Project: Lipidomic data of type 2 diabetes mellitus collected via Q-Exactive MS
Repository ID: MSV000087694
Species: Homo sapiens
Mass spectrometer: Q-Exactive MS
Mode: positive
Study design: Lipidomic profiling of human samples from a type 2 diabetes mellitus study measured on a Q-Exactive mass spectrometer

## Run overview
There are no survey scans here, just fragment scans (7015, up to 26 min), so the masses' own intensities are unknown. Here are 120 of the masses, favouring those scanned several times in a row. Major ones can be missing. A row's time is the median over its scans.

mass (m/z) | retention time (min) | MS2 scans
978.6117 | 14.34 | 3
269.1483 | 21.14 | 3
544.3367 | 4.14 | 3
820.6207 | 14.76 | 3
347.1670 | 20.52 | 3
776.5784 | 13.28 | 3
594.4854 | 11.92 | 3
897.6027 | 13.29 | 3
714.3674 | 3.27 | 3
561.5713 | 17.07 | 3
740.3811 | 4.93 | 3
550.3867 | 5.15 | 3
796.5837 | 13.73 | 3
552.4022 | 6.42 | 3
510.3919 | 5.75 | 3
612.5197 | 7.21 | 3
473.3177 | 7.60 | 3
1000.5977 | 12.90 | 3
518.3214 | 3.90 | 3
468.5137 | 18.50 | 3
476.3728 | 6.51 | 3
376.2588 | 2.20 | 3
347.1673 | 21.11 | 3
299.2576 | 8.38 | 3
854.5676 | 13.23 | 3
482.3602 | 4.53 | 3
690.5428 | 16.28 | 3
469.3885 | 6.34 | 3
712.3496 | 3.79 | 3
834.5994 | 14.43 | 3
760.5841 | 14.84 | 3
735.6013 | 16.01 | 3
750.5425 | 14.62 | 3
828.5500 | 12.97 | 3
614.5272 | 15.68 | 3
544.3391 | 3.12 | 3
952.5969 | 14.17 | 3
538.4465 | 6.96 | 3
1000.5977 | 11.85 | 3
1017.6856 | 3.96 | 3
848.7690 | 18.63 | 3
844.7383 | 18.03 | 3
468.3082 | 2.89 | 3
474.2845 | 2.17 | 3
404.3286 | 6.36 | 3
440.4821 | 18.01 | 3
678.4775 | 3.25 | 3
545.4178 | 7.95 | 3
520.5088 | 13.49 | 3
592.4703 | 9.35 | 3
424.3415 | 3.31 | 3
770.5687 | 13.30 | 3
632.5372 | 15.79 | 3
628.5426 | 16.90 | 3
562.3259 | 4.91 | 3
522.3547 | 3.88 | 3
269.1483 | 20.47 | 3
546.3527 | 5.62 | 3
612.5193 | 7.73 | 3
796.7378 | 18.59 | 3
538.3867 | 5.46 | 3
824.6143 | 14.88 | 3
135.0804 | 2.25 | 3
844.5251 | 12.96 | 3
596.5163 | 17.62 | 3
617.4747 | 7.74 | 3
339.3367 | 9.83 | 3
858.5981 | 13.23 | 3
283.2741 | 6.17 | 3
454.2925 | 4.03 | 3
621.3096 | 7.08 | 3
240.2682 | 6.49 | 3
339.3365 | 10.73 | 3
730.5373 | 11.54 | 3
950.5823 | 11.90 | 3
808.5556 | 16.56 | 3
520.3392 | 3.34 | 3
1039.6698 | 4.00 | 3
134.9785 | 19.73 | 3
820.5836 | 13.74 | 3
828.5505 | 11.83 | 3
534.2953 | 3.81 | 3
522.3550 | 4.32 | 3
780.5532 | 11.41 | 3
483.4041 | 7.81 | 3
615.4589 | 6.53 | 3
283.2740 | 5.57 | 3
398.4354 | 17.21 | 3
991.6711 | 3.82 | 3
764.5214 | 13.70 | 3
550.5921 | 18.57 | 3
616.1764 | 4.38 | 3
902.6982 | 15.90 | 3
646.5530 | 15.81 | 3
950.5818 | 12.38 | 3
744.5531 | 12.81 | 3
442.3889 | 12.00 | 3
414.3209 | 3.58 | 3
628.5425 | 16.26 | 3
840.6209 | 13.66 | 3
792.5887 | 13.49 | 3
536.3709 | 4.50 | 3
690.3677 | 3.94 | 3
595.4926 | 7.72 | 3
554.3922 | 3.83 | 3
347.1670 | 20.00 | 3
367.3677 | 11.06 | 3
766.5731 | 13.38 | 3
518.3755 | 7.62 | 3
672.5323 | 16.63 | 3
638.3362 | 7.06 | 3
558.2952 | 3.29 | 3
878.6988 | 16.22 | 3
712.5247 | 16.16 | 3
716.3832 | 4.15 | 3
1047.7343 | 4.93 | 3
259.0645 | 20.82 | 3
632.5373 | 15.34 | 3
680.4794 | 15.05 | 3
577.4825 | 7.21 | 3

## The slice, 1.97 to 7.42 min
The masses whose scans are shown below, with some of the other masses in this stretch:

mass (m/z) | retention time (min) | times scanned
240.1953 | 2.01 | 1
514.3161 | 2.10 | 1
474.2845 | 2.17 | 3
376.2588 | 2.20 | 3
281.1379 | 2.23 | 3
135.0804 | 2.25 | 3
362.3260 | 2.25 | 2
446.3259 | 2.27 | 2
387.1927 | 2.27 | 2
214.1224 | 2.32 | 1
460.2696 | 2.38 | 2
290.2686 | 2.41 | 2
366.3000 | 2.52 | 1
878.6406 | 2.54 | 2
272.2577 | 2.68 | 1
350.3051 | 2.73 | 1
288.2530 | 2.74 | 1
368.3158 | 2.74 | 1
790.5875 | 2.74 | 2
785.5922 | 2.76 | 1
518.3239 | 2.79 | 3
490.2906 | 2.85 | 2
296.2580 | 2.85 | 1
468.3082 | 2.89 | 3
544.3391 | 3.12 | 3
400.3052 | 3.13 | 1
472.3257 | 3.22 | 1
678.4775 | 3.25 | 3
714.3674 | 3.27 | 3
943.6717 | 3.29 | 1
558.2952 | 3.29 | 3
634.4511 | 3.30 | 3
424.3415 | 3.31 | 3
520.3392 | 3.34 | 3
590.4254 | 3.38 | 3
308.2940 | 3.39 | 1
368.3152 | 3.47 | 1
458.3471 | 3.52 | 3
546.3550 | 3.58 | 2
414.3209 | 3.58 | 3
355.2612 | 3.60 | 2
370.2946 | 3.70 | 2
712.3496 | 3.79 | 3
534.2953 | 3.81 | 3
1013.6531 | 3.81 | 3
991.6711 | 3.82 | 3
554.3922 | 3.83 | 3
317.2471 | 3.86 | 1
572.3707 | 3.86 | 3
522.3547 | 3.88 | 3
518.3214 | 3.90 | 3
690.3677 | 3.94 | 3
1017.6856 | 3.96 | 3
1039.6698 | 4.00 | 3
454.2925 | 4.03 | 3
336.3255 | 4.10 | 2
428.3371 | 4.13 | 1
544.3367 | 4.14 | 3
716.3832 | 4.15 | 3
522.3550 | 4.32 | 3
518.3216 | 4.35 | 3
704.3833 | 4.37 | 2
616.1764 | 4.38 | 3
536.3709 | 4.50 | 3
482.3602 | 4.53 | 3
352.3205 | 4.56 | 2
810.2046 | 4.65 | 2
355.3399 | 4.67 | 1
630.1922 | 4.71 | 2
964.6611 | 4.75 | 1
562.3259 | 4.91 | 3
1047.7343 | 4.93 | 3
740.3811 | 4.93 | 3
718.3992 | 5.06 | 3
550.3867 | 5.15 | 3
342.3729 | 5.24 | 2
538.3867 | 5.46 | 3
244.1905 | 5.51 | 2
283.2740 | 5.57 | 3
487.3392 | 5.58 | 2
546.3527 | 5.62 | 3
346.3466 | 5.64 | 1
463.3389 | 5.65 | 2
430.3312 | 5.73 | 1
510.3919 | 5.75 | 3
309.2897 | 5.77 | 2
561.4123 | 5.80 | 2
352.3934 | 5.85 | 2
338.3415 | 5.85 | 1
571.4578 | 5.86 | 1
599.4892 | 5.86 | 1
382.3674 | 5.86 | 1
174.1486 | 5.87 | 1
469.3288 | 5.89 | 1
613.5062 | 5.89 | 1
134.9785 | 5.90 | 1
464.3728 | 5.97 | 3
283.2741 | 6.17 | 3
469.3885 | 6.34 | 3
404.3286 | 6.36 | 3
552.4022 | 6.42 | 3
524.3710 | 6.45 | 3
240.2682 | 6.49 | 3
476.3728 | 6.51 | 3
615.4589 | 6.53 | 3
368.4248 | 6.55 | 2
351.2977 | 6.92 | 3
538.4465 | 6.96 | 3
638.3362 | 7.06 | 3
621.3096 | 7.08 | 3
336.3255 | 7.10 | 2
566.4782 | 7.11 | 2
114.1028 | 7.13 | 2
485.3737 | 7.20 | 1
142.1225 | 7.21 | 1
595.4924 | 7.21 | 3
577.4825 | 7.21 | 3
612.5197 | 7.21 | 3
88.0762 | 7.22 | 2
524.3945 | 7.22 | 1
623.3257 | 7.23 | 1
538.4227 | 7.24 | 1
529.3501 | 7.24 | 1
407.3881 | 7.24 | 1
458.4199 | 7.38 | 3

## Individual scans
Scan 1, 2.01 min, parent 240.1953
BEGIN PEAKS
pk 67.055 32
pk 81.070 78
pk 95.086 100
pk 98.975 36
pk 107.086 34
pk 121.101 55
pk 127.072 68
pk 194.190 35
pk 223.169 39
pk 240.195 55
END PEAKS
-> Ion formula C14H26NO2+; adduct and structure open.
Peaks: 67.055: C5H7+; 81.070: C6H9+; 95.086: C7H11+; 107.086: C8H11+; 121.101: C9H13+; 194.190: C13H24N+ (CH2O2 lost); 223.169: C14H23O2+ (NH3 lost); 240.195: C14H26NO2+ precursor

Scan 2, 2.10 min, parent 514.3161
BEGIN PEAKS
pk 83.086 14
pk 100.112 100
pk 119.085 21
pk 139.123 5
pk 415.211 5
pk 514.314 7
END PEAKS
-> Tentative composition C30H44NO6+.
Peaks: 83.086: C6H11+; 100.112: C6H14N+; 119.085: C9H11+; 514.314: C30H44NO6+ precursor

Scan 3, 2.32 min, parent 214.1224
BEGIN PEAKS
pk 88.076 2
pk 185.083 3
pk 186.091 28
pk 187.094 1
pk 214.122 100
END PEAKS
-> Likely formula C14H15NO ([M+H]+, ion C14H16NO+).
Peaks: 88.076: C4H10NO+; 186.091: C12H12NO+ (C2H4 lost); 214.122: C14H16NO+ precursor

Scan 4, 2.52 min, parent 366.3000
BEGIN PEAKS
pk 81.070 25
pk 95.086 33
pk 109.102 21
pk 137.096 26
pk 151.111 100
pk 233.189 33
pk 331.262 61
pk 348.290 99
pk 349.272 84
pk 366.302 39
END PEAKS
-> Ion formula C22H40NO3+; adduct and structure open.
Peaks: 81.070: C6H9+; 95.086: C7H11+; 109.102: C8H13+; 137.096: C9H13O+; 151.111: C10H15O+; 348.290: C22H38NO2+ (H2O lost); 366.302: C22H40NO3+ precursor

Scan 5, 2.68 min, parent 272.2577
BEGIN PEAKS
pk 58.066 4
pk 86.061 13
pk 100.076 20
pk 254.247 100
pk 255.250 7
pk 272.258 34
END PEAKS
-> Likely formula C16H33NO2 ([M+H]+, ion C16H34NO2+).

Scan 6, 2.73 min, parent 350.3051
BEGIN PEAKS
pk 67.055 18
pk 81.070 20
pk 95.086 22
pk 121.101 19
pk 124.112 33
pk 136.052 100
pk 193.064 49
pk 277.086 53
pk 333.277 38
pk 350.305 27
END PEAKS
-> Ion formula C22H40NO2+; adduct and structure open.
Peaks: 67.055: C5H7+; 81.070: C6H9+; 95.086: C7H11+; 121.101: C9H13+; 124.112: C8H14N+; 136.052: C8H8O2+•; 350.305: C22H40NO2+ precursor

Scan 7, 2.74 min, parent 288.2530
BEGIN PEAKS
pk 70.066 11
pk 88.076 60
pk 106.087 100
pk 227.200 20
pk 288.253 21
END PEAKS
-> [M+H]+ of Lauryl diethanolamide (C16H33NO3); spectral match. CCCCCCCCCCCC(=O)N(CCO)CCO Chain, branch and double-bond positions are not determined. (Lipids and lipid-like molecules > Fatty Acyls).
Peaks: 70.066: C4H8N+; 88.076: C4H10NO+; 106.087: C4H12NO2+; 227.200: C14H27O2+ (C2H7NO lost); 288.253: C16H34NO3+ precursor

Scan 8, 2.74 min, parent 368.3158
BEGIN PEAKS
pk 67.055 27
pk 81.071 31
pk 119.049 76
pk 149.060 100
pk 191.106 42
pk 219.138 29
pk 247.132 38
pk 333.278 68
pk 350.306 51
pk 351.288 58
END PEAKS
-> Ion formula C22H42NO3+; adduct and structure open.
Peaks: 67.055: C5H7+; 81.071: C6H9+; 119.049: C8H7O+; 149.060: C9H9O2+; 191.106: C12H15O2+; 350.306: C22H40NO2+ (H2O lost)

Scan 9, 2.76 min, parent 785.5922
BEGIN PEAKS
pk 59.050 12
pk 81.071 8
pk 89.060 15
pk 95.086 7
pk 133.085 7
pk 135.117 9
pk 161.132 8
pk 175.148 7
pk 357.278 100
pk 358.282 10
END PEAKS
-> Ion formula C48H81O8+; adduct and structure open.

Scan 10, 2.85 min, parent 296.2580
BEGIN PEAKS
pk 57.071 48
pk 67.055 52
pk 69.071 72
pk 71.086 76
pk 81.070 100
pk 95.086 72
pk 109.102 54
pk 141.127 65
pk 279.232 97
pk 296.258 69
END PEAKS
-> Ion formula C18H34NO2+; adduct and structure open.
Peaks: 57.071: C4H9+; 67.055: C5H7+; 69.071: C5H9+; 71.086: C5H11+; 81.070: C6H9+; 95.086: C7H11+; 109.102: C8H13+; 141.127: C9H17O+; 279.232: C18H31O2+ (NH3 lost); 296.258: C18H34NO2+ precursor

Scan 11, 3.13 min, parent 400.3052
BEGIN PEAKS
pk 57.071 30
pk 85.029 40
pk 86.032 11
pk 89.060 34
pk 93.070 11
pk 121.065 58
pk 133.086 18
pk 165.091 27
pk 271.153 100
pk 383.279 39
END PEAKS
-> Level 3: CAR 15:1;O | C22H41NO5 | [M+H]+. The places of the oxygens and of any double bond are not determined.
Peaks: 57.071: C4H9+; 85.029: C4H5O2+; 93.070: C7H9+; 121.065: C8H9O+; 165.091: C10H13O2+

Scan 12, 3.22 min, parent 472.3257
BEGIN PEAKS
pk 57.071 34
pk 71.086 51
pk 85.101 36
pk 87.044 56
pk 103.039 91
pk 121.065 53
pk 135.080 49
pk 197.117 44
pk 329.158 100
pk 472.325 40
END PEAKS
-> Ion formula C25H46NO7+; adduct and structure open.
Peaks: 57.071: C4H9+; 71.086: C5H11+; 85.101: C6H13+; 87.044: C4H7O2+; 103.039: C4H7O3+; 121.065: C8H9O+; 135.080: C9H11O+; 197.117: C11H17O3+; 472.325: C25H46NO7+ precursor

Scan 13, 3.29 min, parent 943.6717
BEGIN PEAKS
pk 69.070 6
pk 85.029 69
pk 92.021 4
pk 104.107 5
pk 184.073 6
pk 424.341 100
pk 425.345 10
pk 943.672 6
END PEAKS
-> Low-mass fragments fit 104.107 C5H14NO+, 85.029 C4H5O2+, 69.070 C5H9+.

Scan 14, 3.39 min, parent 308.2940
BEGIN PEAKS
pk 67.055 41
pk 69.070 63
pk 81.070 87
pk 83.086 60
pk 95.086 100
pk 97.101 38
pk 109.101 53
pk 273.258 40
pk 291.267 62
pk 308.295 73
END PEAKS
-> Ion formula C20H38NO+; adduct and structure open.
Peaks: 67.055: C5H7+; 69.070: C5H9+; 81.070: C6H9+; 83.086: C6H11+; 95.086: C7H11+; 97.101: C7H13+; 109.101: C8H13+; 273.258: C20H33+ (H2O + NH3 lost); 308.295: C20H38NO+ precursor

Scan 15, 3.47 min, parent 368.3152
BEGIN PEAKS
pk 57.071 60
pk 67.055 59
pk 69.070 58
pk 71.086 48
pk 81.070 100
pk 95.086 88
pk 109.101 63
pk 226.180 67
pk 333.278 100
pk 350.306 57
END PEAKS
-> Likely formula C22H41NO3 ([M+H]+, ion C22H42NO3+).
Peaks: 57.071: C4H9+; 67.055: C5H7+; 69.070: C5H9+; 71.086: C5H11+; 81.070: C6H9+; 95.086: C7H11+; 109.101: C8H13+; 226.180: C13H24NO2+; 350.306: C22H40NO2+ (H2O lost)

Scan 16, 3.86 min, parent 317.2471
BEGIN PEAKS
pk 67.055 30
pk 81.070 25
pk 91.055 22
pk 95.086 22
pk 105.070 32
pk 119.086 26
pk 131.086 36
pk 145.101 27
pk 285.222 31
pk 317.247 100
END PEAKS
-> Ion formula C21H33O2+; adduct and structure open.
Peaks: 67.055: C5H7+; 81.070: C6H9+; 91.055: C7H7+; 95.086: C7H11+; 105.070: C8H9+; 119.086: C9H11+; 131.086: C10H11+; 145.101: C11H13+; 285.222: C20H29O+ (CH4O lost); 317.247: C21H33O2+ precursor

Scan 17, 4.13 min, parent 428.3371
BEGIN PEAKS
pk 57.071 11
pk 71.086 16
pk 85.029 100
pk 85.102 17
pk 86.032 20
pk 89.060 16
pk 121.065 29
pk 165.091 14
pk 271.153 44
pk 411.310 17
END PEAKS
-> Level 3: CAR 17:1;O | C24H45NO5 | [M+H]+. The places of the oxygens and of any double bond are not determined.
Peaks: 57.071: C4H9+; 71.086: C5H11+; 85.029: C4H5O2+; 85.102: C6H13+; 121.065: C8H9O+; 165.091: C10H13O2+

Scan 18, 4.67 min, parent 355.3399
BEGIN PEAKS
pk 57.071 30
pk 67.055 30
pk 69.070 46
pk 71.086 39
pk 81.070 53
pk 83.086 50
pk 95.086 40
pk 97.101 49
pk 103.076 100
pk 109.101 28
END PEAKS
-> Tentative composition C22H44NO2+. What was isolated is the M+1 isotope of that ion.

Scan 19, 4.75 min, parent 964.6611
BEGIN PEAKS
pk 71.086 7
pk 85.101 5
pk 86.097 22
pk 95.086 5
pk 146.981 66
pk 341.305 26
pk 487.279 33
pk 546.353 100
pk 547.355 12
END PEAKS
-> Low-mass fragments fit 95.086 C7H11+, 86.097 C5H12N+, 85.101 C6H13+, 71.086 C5H11+.

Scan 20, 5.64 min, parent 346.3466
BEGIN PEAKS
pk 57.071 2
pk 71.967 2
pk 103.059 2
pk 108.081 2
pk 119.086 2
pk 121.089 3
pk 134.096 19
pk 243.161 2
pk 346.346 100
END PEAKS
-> Ion formula C24H44N+; adduct and structure open.
Peaks: 57.071: C4H9+; 108.081: C7H10N+; 119.086: C9H11+; 121.089: C8H11N+•; 134.096: C9H12N+; 346.346: C24H44N+ precursor

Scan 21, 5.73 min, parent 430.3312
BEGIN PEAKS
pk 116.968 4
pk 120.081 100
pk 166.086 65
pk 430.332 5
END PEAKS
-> Likely formula C27H43NO3 ([M+H]+, ion C27H44NO3+). Class: Carboxylic acids and derivatives.
Peaks: 120.081: C8H10N+; 166.086: C9H12NO2+; 430.332: C27H44NO3+ precursor

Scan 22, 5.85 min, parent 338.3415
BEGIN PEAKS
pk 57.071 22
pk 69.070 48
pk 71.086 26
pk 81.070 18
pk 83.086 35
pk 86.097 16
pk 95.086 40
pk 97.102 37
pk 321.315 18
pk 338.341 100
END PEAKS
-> A weak lead: FA 22:1 amide, C22H43NO, [M+H]+.
Peaks: 57.071: C4H9+; 69.070: C5H9+; 71.086: C5H11+; 81.070: C6H9+; 83.086: C6H11+; 86.097: C5H12N+; 95.086: C7H11+; 97.102: C7H13+; 338.341: C22H44NO+ precursor

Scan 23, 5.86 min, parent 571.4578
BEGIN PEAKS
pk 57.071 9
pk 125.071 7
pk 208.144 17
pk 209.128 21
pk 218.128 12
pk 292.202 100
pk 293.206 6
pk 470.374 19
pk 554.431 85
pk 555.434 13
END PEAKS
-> Tentative composition C34H59N4O3+.

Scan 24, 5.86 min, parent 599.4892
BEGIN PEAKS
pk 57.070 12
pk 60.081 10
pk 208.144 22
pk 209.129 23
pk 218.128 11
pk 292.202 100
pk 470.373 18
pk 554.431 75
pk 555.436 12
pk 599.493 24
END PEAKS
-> Low-mass fragments fit 57.070 C4H9+.

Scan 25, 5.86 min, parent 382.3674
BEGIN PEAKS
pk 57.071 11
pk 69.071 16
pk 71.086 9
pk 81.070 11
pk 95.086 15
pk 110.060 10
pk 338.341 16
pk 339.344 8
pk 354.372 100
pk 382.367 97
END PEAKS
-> Low-mass fragments fit 110.060 C6H8NO+, 95.086 C7H11+, 81.070 C6H9+, 71.086 C5H11+, 69.071 C5H9+, 57.071 C4H9+.

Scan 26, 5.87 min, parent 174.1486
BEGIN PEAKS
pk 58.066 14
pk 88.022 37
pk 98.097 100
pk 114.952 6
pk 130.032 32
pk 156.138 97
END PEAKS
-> Ion formula C9H20NO2+; adduct and structure open.
Peaks: 58.066: C3H8N+; 98.097: C6H12N+ (C3H8O2 lost); 156.138: C9H18NO+ (H2O lost)

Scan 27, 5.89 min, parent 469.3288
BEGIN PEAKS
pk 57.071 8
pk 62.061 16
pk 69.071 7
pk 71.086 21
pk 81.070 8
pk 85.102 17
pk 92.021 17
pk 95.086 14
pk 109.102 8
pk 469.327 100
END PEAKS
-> Tentative composition C28H46NaO4+. Another ion of the same compound would help confirm this.
Peaks: 57.071: C4H9+; 69.071: C5H9+; 71.086: C5H11+; 81.070: C6H9+; 85.102: C6H13+; 95.086: C7H11+; 109.102: C8H13+; 469.327: C28H46NaO4+ precursor

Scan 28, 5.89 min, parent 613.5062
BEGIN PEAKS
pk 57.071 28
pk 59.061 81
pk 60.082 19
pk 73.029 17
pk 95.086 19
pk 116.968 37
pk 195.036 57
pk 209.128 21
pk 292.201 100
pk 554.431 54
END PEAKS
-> Low-mass fragments fit 95.086 C7H11+.

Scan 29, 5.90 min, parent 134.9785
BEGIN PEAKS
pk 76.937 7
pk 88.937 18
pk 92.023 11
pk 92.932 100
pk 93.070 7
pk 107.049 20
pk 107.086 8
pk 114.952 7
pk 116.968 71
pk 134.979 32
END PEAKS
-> Reads as inorganic or metal-containing ion.

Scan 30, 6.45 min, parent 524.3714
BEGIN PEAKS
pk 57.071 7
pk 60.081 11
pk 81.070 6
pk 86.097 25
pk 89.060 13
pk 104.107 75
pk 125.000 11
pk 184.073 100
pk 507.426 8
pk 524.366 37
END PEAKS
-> Lipid: LPC 18:0 (C26H54NO7P, [M+H]+).
Peaks: 57.071: C4H9+; 60.081: C3H10N+; 81.070: C6H9+; 86.097: C5H12N+; 104.107: C5H14NO+; 125.000: C2H6O4P+; 184.073: C5H15NO4P+

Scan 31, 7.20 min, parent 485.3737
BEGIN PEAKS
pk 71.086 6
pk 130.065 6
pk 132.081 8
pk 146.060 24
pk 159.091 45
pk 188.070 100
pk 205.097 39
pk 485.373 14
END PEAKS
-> Tentatively 3-(1H-indol-3-yl)-2-(nonadecanoylamino)propanoic acid, CCCCCCCCCCCCCCCCCCC(=O)NC(Cc1c[nH]c2ccccc12)C(=O)O or a related isomer (C30H48N2O3, [M+H]+). This structure is predicted, not taken from a compound database. Class: Carboxylic acids and derivatives.
Peaks: 71.086: C5H11+; 130.065: C9H8N+; 132.081: C9H10N+; 146.060: C9H8NO+; 159.091: C10H11N2+; 188.070: C11H10NO2+; 205.097: C11H13N2O2+; 485.373: C30H49N2O3+ precursor

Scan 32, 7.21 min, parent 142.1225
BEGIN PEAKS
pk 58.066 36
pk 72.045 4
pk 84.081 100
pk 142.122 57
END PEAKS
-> Likely formula C8H15NO ([M+H]+, ion C8H16NO+).
Peaks: 58.066: C3H8N+ (C5H8O lost); 72.045: C3H6NO+ (C5H10 lost); 84.081: C5H10N+ (C3H6O lost); 142.122: C8H16NO+ precursor

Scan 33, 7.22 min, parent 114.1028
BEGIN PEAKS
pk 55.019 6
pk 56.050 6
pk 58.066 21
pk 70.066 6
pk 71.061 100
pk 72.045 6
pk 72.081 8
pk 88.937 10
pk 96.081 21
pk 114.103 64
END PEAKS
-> Likely formula C5H11N3 ([M+H]+, ion C5H12N3+).
Peaks: 56.050: C3H6N+ (C2H6N2 lost); 58.066: C3H8N+ (C2H4N2 lost); 70.066: C4H8N+ (CH4N2 lost); 71.061: C3H7N2+ (C2H5N lost); 72.081: C4H10N+ (CH2N2 lost); 114.103: C5H12N3+ precursor

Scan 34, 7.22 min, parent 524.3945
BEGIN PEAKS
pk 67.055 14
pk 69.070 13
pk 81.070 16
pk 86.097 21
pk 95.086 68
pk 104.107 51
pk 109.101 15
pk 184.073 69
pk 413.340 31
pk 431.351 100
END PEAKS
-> Low-mass fragments fit 109.101 C8H13+, 104.107 C5H14NO+, 95.086 C7H11+, 86.097 C5H12N+, 81.070 C6H9+, 69.070 C5H9+.

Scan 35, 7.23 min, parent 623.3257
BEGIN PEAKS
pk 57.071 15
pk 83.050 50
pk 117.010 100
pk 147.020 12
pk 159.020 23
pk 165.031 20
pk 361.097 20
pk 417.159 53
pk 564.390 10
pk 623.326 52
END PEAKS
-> Low-mass fragments fit 83.050 C5H7O+.

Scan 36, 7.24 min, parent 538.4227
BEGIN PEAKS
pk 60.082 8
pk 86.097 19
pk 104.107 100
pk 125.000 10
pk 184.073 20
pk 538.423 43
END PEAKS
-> Likely formula C28H60NO6P ([M+H]+, ion C28H61NO6P+). Class: Glycerophospholipids.
Peaks: 60.082: C3H10N+; 86.097: C5H12N+; 104.107: C5H14NO+; 125.000: C2H6O4P+; 184.073: C5H15NO4P+; 538.423: C28H61NO6P+ precursor

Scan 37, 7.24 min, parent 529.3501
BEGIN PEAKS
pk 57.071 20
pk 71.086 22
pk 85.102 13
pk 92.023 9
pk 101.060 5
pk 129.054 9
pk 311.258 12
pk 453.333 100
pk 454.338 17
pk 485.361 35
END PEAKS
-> Tentative composition C30H50NaO6+. Another ion of the same compound would help confirm this.

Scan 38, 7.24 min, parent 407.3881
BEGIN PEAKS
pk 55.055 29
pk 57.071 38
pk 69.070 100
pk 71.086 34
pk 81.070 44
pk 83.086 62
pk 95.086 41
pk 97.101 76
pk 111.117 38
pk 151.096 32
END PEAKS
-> Ion formula C27H51O2+; adduct and structure open.
Peaks: 55.055: C4H7+; 57.071: C4H9+; 69.070: C5H9+; 71.086: C5H11+; 81.070: C6H9+; 83.086: C6H11+; 95.086: C7H11+; 97.101: C7H13+; 111.117: C8H15+

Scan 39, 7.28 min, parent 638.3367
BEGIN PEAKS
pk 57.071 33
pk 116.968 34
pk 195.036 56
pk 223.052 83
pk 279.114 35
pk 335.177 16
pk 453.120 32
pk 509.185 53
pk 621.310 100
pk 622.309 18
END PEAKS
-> [M+NH4]+ of C33H50O7P2; best candidate, uncertain: CC(C)(C)c1ccc(OP2OCC3(CO2)COP(=O)(Oc2ccc(C(C)(C)C)cc2C(C)(C)C)OC3)c(C(C)(C)C)c1.
Candidates for C33H50O7P2 [M+NH4]+, with the chance of each: CC(C)(C)c1ccc(OP2OCC3(CO2)COP(=O)(Oc2ccc(C(C)(C)C)cc2C(C)(C)C)OC3)c(C(C)(C)C)c1 0.53; something else 0.47
Peaks: 57.071: C4H9+; 223.052: C11H12O3P+; 335.177: C19H28O3P+; 509.185: C25H35O7P2+; 621.310: C33H51O7P2+ (NH3 lost); 622.309: C32H50NO7P2+ (CH4 lost)

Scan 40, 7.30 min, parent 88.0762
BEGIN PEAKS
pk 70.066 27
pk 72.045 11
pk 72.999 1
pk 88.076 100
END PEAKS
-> Likely formula C4H9NO ([M+H]+, ion C4H10NO+).
Peaks: 70.066: C4H8N+ (H2O lost); 72.045: C3H6NO+ (CH4 lost); 88.076: C4H10NO+ precursor

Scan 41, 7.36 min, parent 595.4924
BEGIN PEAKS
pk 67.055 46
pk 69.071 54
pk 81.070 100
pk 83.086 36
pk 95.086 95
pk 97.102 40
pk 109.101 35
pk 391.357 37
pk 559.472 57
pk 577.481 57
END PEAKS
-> Tentative composition C36H67O6+.
Peaks: 67.055: C5H7+; 69.071: C5H9+; 81.070: C6H9+; 83.086: C6H11+; 95.086: C7H11+; 97.102: C7H13+; 109.101: C8H13+; 559.472: C36H63O4+ (2 H2O lost)

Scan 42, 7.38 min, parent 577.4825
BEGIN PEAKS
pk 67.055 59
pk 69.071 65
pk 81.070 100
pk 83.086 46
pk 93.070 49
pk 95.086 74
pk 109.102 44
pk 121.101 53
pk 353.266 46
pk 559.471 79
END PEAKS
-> A weak lead: FA 36:3;O4, C36H66O6, [M+H-H2O]+.
Peaks: 67.055: C5H7+; 69.071: C5H9+; 81.070: C6H9+; 83.086: C6H11+; 93.070: C7H9+; 95.086: C7H11+; 109.102: C8H13+; 121.101: C9H13+

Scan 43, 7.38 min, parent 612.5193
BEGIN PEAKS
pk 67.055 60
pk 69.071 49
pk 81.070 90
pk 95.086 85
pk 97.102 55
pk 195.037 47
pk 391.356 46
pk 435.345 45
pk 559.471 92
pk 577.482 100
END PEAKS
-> Appears at about the same time as scan 42, and together they fit one molecule, C36H66O6, as [M+H-H2O]+ there and [M+NH4]+ here. That would make the ion C36H70NO6+.
Peaks: 67.055: C5H7+; 69.071: C5H9+; 81.070: C6H9+; 95.086: C7H11+; 97.102: C7H13+

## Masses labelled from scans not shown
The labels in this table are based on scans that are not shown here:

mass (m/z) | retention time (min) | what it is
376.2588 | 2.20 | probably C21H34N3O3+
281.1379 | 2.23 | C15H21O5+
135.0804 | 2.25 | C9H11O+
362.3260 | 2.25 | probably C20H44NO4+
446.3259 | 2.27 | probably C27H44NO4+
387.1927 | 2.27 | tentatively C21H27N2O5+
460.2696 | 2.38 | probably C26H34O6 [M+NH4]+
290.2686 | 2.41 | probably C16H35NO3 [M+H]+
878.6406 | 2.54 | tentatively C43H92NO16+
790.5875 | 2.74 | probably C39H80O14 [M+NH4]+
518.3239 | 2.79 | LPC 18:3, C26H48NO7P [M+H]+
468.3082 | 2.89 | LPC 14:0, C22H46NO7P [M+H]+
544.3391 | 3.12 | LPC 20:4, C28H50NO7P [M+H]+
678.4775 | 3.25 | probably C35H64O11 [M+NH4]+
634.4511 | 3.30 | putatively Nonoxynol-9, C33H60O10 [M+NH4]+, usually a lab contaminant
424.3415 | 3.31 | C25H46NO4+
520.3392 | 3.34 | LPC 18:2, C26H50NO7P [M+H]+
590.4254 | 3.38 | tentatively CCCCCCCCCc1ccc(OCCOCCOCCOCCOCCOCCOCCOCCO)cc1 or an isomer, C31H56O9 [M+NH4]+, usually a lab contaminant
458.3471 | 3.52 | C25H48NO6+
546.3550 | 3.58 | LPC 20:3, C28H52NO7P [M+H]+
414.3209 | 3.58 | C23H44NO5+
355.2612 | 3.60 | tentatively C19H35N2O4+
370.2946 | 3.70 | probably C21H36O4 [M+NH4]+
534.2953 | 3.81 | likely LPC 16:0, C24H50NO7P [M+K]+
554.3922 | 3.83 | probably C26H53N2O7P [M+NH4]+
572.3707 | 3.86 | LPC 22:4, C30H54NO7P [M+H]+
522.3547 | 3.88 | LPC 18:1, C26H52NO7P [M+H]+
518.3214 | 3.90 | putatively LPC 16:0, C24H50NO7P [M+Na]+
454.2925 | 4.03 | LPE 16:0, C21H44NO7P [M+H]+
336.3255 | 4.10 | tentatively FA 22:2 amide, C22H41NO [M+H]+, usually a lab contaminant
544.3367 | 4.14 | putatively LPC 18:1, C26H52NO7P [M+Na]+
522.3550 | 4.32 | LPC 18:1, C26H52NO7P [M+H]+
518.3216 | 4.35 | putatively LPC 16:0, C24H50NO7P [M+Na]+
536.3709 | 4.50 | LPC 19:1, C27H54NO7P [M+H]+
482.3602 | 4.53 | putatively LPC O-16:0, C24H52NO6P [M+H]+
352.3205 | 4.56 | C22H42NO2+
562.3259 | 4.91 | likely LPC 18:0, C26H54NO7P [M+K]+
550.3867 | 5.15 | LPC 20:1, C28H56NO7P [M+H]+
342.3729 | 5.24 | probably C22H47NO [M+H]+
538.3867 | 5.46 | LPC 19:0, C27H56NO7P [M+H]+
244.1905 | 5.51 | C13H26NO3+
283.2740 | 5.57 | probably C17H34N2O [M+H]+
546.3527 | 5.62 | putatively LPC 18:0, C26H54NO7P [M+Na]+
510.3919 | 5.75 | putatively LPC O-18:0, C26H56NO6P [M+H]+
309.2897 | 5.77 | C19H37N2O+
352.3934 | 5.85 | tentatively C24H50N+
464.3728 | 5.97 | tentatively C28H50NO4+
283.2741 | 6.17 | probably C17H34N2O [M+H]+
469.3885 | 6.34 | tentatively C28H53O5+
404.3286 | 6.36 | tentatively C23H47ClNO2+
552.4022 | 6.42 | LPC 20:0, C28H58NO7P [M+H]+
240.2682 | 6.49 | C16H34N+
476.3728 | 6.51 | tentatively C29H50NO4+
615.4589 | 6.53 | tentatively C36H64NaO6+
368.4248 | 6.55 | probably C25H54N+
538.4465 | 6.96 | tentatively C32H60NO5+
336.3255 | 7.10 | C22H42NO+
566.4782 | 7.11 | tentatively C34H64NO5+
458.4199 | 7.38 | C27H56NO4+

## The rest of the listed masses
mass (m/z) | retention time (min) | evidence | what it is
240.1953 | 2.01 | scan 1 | C14H26NO2+
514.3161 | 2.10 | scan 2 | tentatively C30H44NO6+
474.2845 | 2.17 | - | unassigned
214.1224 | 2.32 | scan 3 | probably C14H15NO [M+H]+
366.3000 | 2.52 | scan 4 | C22H40NO3+
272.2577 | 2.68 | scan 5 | probably C16H33NO2 [M+H]+
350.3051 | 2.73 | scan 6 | C22H40NO2+
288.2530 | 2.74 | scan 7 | putatively Lauryl diethanolamide or an isomer, C16H33NO3 [M+H]+, usually a lab contaminant
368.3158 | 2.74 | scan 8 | C22H42NO3+
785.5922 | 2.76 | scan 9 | probably C48H81O8+
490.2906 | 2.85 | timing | probably [M+Na]+ of the molecule that gives 468.3082 (LPC 14:0)
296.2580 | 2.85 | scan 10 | C18H34NO2+
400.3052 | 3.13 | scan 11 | CAR 15:1;O, C22H41NO5 [M+H]+
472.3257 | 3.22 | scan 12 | C25H46NO7+
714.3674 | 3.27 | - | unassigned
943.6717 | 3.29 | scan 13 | unassigned
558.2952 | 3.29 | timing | probably [M+K]+ of the molecule that gives 520.3392 (LPC 18:2)
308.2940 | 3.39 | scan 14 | C20H38NO+
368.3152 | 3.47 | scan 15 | probably C22H41NO3 [M+H]+
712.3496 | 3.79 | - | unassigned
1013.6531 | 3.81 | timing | probably [2M+Na]+ of the molecule that gives 534.2953 (likely LPC 16:0)
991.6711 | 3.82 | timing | probably [2M+H]+ of the molecule that gives 518.3214 (putatively LPC 16:0)
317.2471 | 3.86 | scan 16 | C21H33O2+
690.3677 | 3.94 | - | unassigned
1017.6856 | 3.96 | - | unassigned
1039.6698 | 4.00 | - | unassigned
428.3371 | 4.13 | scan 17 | CAR 17:1;O, C24H45NO5 [M+H]+
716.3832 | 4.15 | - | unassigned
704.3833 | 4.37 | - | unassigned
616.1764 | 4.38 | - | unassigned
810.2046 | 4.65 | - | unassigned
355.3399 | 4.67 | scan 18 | perhaps an isotope peak of C22H44NO2+
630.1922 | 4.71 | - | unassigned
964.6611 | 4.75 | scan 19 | unassigned
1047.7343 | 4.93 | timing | probably [2M+H]+ of the molecule that gives 562.3259 (likely LPC 18:0)
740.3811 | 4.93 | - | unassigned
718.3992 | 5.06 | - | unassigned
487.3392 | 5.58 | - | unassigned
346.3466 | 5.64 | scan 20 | C24H44N+
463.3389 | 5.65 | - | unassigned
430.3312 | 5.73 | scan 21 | probably C27H43NO3 [M+H]+
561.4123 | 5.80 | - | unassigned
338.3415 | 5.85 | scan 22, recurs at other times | tentatively FA 22:1 amide, C22H43NO [M+H]+, usually a lab contaminant (perhaps background, or a peak's tail)
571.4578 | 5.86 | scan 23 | tentatively C34H59N4O3+
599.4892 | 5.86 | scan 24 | unassigned
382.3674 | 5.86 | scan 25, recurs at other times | unassigned (perhaps background, or a peak's tail)
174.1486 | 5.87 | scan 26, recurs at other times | C9H20NO2+ (perhaps background, or a peak's tail)
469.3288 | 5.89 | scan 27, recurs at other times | tentatively C28H46NaO4+ (perhaps background, or a peak's tail)
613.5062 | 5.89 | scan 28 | unassigned
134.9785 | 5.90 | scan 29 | probably an inorganic or metal-containing ion
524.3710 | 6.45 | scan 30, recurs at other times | LPC 18:0, C26H54NO7P [M+H]+ (perhaps background, or a peak's tail)
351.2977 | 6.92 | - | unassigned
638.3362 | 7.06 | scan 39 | tentatively CC(C)(C)c1ccc(OP2OCC3(CO2)COP(=O)(Oc2ccc(C(C)(C)C)cc2C(C)(C)C)OC3)c(C(C)(C)C)c1, C33H50O7P2 [M+NH4]+, usually a lab contaminant
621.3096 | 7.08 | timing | probably [M+H]+ of the molecule that gives 638.3362 (C33H50O7P2), usually a lab contaminant
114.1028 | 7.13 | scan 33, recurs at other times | probably C5H11N3 [M+H]+ (perhaps background, or a peak's tail)
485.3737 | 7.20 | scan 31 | tentatively 3-(1H-indol-3-yl)-2-(nonadecanoylamino)propanoic acid or an isomer, C30H48N2O3 [M+H]+
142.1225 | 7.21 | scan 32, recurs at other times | probably C8H15NO [M+H]+ (perhaps background, or a peak's tail)
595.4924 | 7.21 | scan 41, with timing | probably [M+H]+ of the molecule that gives 577.4825 (tentatively FA 36:3;O4)
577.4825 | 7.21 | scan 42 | tentatively FA 36:3;O4, C36H66O6 [M+H-H2O]+
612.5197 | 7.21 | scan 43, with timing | probably [M+NH4]+ of the molecule that gives 577.4825 (tentatively FA 36:3;O4)
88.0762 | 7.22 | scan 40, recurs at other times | probably C4H9NO [M+H]+ (perhaps background, or a peak's tail)
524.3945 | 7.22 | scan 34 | unassigned
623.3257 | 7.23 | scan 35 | unassigned
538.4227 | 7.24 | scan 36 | probably C28H60NO6P [M+H]+
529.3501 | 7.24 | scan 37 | tentatively C30H50NaO6+
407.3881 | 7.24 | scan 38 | C27H51O2+

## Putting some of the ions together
- At 2.89 min, 2 masses probably come from one molecule, LPC 14:0 (C22H46NO7P): 468.3082 [M+H]+ and 490.2906 [M+Na]+.
- At 3.34 min, 2 masses probably come from one molecule, LPC 18:2 (C26H50NO7P): 520.3392 [M+H]+ and 558.2952 [M+K]+.
- At 3.81 min, 2 masses probably come from one molecule, likely LPC 16:0 (C24H50NO7P): 534.2953 [M+K]+ and 1013.6531 [2M+Na]+.
- At 3.90 min, 2 masses probably come from one molecule, putatively LPC 16:0 (C24H50NO7P): 518.3214 [M+Na]+ and 991.6711 [2M+H]+.
- At 4.91 min, 2 masses probably come from one molecule, likely LPC 18:0 (C26H54NO7P): 562.3259 [M+K]+ and 1047.7343 [2M+H]+.
- At 7.06 min, 2 masses probably come from one molecule, tentatively CC(C)(C)c1ccc(OP2OCC3(CO2)COP(=O)(Oc2ccc(C(C)(C)C)cc2C(C)(C)C)OC3)c(C(C)(C)C)c1 (C33H50O7P2), usually a lab contaminant: 638.3362 [M+NH4]+ and 621.3096 [M+H]+.
- At 7.21 min, 3 masses probably come from one molecule, tentatively FA 36:3;O4 (C36H66O6): 577.4825 [M+H-H2O]+, 595.4924 [M+H]+ and 612.5197 [M+NH4]+.